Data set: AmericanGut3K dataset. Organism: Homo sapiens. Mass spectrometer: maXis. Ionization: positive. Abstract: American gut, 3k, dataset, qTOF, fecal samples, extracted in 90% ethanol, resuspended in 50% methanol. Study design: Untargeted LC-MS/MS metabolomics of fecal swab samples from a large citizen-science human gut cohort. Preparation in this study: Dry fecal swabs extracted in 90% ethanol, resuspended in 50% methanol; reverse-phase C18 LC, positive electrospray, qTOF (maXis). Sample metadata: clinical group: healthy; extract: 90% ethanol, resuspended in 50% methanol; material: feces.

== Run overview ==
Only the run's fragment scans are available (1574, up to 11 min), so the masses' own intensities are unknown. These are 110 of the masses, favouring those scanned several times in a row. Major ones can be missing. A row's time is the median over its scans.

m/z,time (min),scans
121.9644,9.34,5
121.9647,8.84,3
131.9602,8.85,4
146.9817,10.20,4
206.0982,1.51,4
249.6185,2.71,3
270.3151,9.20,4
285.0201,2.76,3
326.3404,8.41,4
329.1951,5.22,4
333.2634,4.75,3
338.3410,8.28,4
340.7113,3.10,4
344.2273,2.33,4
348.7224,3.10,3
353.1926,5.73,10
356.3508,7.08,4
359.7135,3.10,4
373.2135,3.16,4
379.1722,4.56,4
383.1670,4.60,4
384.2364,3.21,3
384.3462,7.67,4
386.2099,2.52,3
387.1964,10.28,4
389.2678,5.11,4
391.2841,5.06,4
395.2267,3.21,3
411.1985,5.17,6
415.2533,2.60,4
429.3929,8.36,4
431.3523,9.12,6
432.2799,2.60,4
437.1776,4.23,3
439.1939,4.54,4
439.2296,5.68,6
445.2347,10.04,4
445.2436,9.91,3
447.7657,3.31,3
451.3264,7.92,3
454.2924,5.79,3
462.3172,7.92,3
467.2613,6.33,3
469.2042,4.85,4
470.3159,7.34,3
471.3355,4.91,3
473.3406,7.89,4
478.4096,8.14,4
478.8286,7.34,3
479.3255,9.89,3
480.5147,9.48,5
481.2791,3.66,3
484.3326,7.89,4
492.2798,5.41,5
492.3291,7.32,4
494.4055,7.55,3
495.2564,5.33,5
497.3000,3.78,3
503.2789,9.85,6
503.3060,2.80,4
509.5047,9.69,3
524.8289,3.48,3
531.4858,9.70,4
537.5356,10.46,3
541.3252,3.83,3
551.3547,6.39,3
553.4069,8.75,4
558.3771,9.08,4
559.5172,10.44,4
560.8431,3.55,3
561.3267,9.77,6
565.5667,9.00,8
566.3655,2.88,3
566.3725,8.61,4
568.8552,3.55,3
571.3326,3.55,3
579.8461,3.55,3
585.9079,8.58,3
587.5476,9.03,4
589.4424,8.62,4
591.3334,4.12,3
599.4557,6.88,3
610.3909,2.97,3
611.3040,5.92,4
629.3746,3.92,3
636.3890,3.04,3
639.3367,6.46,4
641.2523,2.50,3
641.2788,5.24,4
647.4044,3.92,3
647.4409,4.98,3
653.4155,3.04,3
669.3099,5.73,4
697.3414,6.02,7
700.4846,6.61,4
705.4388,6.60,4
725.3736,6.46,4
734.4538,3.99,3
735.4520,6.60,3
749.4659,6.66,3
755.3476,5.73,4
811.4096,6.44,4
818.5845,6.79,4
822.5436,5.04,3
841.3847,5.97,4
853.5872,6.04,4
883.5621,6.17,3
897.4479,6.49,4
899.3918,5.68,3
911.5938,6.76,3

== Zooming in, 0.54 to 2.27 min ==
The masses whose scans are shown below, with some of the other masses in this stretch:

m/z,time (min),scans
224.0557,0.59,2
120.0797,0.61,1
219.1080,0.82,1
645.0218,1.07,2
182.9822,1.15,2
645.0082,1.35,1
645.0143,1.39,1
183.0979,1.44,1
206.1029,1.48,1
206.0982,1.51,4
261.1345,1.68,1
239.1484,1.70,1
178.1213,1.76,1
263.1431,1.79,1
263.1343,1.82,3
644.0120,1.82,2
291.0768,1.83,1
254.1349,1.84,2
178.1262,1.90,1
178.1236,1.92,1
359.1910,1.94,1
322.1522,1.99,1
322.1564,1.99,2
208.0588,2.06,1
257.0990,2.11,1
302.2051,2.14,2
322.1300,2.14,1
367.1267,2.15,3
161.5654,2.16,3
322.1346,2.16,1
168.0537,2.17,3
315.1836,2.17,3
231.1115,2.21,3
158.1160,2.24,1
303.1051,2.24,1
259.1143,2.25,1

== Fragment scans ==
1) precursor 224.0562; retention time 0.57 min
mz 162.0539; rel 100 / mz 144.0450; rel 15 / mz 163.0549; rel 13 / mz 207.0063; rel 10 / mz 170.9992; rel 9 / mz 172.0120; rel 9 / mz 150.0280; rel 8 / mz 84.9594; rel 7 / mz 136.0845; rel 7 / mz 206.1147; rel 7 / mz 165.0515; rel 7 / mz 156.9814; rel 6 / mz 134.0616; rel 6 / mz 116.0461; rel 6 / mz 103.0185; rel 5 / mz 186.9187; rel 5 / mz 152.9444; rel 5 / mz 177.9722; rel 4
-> Ion C10H10NO5+, likely [M+H]+ of C10H9NO5; structure open. A better scan would help confirm this. Confidence 0.91.
Structure candidates for C10H9NO5 [M+H]+, most likely first:
0.32 2,3-dihydro-3,5-dihydroxy-2-oxo-3-indoleacetic acid, O=C(O)CC1(O)C(=O)Nc2ccc(O)cc21
0.03 3-(2-carboxyethanimidoyl)-2-hydroxybenzoic acid, N=C(CC(=O)O)c1cccc(C(=O)O)c1O
0.65 none of these
Peaks:
m/z 144.0450 C9H6NO+ (CH4O4 lost)
m/z 162.0539 C9H8NO2+ (CH2O3 lost)

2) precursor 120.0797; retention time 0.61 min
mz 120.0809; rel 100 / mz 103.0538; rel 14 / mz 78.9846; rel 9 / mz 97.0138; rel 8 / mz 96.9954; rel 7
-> Tentative composition C8H10N+.

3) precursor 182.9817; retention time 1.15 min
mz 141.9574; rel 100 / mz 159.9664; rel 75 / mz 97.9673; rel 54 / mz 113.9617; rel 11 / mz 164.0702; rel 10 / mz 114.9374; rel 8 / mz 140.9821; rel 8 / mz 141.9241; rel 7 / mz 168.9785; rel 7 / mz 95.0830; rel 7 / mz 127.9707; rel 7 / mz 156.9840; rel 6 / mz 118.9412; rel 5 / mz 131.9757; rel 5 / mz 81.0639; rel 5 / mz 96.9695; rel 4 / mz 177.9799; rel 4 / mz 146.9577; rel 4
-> Reads as inorganic or metal-containing ion. Confidence 0.80.

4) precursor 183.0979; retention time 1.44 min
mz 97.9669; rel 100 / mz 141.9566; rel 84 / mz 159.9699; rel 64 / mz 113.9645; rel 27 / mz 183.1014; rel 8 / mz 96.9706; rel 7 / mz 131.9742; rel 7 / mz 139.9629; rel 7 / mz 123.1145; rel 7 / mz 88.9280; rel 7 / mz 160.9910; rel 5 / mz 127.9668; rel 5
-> Reads as inorganic or metal-containing ion. Confidence 0.80.

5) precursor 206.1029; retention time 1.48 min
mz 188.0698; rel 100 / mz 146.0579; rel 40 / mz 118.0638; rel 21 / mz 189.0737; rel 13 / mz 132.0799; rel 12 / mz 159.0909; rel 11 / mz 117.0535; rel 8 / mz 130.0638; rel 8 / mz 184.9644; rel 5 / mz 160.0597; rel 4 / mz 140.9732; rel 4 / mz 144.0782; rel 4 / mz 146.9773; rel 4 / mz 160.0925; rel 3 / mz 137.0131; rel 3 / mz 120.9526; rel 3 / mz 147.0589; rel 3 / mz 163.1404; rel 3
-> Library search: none. Formula candidates: C9H12N5O+ 0.37. By mass alone: 159.0909 C10H11N2+, 132.0799 C9H10N+, 117.0535 C5H9O3+.

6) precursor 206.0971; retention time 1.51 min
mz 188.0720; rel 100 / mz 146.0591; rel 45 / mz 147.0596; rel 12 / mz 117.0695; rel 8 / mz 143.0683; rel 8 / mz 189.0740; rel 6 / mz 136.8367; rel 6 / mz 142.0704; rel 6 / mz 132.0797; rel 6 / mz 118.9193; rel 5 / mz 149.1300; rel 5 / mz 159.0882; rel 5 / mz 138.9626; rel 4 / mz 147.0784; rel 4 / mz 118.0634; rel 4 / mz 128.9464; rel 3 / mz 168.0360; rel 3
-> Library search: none. No confident formula. By mass alone: 132.0797 C9H10N+.

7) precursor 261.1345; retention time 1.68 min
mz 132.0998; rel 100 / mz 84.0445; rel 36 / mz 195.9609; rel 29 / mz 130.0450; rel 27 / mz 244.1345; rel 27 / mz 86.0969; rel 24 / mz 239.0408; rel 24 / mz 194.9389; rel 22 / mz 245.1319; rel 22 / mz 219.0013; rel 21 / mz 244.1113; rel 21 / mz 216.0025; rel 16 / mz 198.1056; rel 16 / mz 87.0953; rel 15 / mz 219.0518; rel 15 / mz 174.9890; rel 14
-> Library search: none. Formula candidates: C13H17N4O2+ 0.55. Top candidate: [M+H]+ of C13H16N4O2. Assuming C13H17N4O2+: peaks explained: 86.0969 C5H12N+, 84.0445 C4H6NO+.

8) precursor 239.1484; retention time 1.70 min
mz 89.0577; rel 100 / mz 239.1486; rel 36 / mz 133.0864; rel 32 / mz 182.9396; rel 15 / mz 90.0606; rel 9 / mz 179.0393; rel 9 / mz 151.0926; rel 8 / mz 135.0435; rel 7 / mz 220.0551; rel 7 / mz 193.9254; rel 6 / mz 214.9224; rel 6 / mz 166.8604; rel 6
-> [M+H]+ of C10H22O6, probably pentaethylene glycol, OCCOCCOCCOCCOCCO. Some main peaks are unassigned, so the spectrum may be mixed.

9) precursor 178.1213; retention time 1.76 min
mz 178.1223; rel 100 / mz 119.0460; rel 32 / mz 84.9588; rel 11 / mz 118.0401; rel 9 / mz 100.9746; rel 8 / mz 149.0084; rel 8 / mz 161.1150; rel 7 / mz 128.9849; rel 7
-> The ion is C11H16NO+. A better scan would help confirm this.

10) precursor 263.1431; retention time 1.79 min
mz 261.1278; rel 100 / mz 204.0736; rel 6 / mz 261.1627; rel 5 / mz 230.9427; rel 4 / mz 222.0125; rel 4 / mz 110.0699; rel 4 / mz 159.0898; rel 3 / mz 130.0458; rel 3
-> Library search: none. Formula candidates: C19H19O+ 0.53.

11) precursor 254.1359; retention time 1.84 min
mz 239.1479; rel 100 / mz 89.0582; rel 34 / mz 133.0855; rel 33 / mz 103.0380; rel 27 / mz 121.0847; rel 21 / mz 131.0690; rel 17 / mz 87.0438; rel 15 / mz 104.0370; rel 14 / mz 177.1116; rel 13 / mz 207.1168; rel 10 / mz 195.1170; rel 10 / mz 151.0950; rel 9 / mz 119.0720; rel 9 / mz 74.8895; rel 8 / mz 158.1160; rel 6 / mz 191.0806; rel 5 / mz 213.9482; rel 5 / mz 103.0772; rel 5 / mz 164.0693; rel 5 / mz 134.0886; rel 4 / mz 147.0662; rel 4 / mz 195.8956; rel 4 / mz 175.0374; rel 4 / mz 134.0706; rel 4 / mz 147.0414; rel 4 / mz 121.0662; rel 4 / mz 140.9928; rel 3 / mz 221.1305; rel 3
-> Tentative composition C11H21NNaO4+. Another ion of the same compound would help confirm this.

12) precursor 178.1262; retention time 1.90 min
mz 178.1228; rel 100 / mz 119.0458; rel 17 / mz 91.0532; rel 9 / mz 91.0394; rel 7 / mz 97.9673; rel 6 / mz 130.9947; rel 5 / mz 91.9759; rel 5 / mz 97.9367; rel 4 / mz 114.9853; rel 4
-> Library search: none. No confident formula.

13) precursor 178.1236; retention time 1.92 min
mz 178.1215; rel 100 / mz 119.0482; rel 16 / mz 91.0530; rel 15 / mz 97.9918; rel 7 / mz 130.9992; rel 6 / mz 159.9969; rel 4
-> Tentative composition C11H16NO+. Confidence 0.72.
Peaks:
m/z 91.0530 C7H7+ (C4H9NO lost)
m/z 119.0482 C8H7O+ (C3H9N lost)
m/z 178.1215 C11H16NO+ (precursor)

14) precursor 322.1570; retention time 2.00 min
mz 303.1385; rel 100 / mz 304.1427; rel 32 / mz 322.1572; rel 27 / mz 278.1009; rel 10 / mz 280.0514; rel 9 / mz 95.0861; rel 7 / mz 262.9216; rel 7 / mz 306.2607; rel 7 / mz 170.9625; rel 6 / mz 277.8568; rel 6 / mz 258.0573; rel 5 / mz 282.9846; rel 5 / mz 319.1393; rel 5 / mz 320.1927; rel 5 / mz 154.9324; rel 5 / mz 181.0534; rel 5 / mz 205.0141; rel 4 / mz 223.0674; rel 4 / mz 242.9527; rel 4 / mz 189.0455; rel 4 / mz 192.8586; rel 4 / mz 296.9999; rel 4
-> Tentative composition C19H20N3O2+. A better scan would help confirm this.

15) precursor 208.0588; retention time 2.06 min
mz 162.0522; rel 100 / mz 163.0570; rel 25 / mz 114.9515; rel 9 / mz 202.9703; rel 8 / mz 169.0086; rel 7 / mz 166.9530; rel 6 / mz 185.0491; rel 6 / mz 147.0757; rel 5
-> Tentative composition C10H10NO4+. A better scan would help confirm this.

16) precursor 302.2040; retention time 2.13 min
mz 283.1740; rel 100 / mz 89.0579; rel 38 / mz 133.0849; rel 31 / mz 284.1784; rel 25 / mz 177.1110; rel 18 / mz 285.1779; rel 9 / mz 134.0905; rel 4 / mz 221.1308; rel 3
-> Reads as magnesium adduct ion (MgC16H31O2Na+). Confidence 0.53.

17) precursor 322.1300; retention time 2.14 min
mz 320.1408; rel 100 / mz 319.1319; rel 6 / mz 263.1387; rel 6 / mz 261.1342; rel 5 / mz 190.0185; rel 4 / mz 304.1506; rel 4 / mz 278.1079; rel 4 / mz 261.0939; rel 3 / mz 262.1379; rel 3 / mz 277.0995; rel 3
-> Tentative composition C17H16N5O2+. A better scan would help confirm this.

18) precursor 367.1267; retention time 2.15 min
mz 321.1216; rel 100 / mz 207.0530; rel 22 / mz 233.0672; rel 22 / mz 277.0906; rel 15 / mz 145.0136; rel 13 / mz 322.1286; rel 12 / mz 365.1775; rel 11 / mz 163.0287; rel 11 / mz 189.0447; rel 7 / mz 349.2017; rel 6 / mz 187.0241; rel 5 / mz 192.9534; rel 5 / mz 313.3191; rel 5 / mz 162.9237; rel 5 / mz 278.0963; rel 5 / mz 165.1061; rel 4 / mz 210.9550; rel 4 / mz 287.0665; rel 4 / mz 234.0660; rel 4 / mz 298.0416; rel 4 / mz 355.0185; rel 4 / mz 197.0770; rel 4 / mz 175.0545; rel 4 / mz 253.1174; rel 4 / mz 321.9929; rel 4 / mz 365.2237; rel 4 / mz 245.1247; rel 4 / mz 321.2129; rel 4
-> Tentative composition C20H19N2O5+. A better scan would help confirm this. Confidence 0.84.
Peaks:
m/z 145.0136 C5H5O5+
m/z 207.0530 C10H9NO4+•
m/z 233.0672 C12H11NO4+•
m/z 287.0665 C14H11N2O5+ (C6H8 lost)
m/z 321.1216 C19H17N2O3+ (CH2O2 lost)
m/z 322.1286 C19H18N2O3+•

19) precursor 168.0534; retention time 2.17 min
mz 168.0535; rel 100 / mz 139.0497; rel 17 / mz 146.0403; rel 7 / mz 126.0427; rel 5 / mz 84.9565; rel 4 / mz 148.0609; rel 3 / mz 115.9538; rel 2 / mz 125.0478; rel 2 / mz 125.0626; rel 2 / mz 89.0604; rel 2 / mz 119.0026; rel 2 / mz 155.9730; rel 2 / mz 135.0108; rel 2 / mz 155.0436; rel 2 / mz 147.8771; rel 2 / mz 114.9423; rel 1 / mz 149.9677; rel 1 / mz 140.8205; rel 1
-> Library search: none. No confident formula. Mass differences fit C2H2O to 126.0427, HNCO to 125.0478. By mass alone: 139.0497 C6H7N2O2+, 89.0604 C4H9O2+.

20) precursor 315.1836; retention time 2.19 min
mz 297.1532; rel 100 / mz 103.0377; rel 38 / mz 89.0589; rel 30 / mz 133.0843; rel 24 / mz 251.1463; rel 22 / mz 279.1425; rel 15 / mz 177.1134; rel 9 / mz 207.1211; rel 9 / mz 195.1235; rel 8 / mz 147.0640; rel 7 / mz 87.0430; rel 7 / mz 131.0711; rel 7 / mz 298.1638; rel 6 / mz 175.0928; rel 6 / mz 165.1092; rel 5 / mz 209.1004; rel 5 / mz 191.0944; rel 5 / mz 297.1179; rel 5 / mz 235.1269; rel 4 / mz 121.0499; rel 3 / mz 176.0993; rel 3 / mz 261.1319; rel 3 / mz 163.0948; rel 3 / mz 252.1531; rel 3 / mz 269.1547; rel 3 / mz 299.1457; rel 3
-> Reads as magnesium adduct ion (MgC15H31O3S+). Confidence 0.50.

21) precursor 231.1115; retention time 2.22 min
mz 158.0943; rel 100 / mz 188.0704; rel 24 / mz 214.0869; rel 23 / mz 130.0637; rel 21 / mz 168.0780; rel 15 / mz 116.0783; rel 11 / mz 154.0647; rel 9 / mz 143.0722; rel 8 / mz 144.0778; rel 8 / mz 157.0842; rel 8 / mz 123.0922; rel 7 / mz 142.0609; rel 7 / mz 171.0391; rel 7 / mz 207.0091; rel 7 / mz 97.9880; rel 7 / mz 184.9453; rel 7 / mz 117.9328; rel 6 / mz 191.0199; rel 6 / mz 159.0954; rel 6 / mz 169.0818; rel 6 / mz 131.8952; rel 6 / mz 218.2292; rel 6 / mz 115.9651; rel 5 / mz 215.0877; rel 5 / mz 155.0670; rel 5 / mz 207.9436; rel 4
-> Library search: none. No confident formula. By mass alone: 123.0922 C7H11N2+.

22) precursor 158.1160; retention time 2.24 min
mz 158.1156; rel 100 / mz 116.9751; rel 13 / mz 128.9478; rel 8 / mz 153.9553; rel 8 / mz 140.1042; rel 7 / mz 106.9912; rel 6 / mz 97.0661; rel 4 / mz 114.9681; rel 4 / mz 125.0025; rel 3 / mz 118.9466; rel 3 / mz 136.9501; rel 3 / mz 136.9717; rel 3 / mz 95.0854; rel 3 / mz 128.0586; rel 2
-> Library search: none. No confident formula. Mass differences fit H2O to 140.1042. By mass alone: 95.0854 C7H11+.

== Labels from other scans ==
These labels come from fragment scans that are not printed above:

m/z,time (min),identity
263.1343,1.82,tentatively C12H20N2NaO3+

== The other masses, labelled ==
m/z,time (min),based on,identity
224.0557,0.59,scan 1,probably C10H9NO5 [M+H]+
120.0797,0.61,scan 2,tentatively C8H10N+
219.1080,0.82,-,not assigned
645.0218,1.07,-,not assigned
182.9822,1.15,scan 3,probably an inorganic or metal-containing ion
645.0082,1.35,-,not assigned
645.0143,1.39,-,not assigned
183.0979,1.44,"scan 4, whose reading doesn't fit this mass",not assigned
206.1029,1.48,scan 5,not assigned
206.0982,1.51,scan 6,not assigned
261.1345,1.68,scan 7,not assigned
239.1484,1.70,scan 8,"likely pentaethylene glycol, C10H22O6 [M+H]+ (the spectrum may be mixed), usually a lab contaminant"
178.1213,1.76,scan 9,probably C11H16NO+
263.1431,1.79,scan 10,not assigned
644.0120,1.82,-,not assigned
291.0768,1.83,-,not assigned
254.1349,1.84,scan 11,tentatively C11H21NNaO4+
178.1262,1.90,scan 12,not assigned
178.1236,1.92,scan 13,tentatively C11H16NO+
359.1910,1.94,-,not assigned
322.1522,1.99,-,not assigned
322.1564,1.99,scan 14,tentatively C19H20N3O2+
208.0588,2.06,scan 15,tentatively C10H10NO4+
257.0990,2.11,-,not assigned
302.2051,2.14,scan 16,probably a magnesium adduct ion
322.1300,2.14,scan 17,tentatively C17H16N5O2+
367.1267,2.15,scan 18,tentatively C20H19N2O5+
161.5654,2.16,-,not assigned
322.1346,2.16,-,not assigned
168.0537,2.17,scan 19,not assigned
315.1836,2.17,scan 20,"probably a magnesium adduct ion, in a PEG-type series, so probably a contaminant"
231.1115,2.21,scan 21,not assigned
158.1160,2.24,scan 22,not assigned
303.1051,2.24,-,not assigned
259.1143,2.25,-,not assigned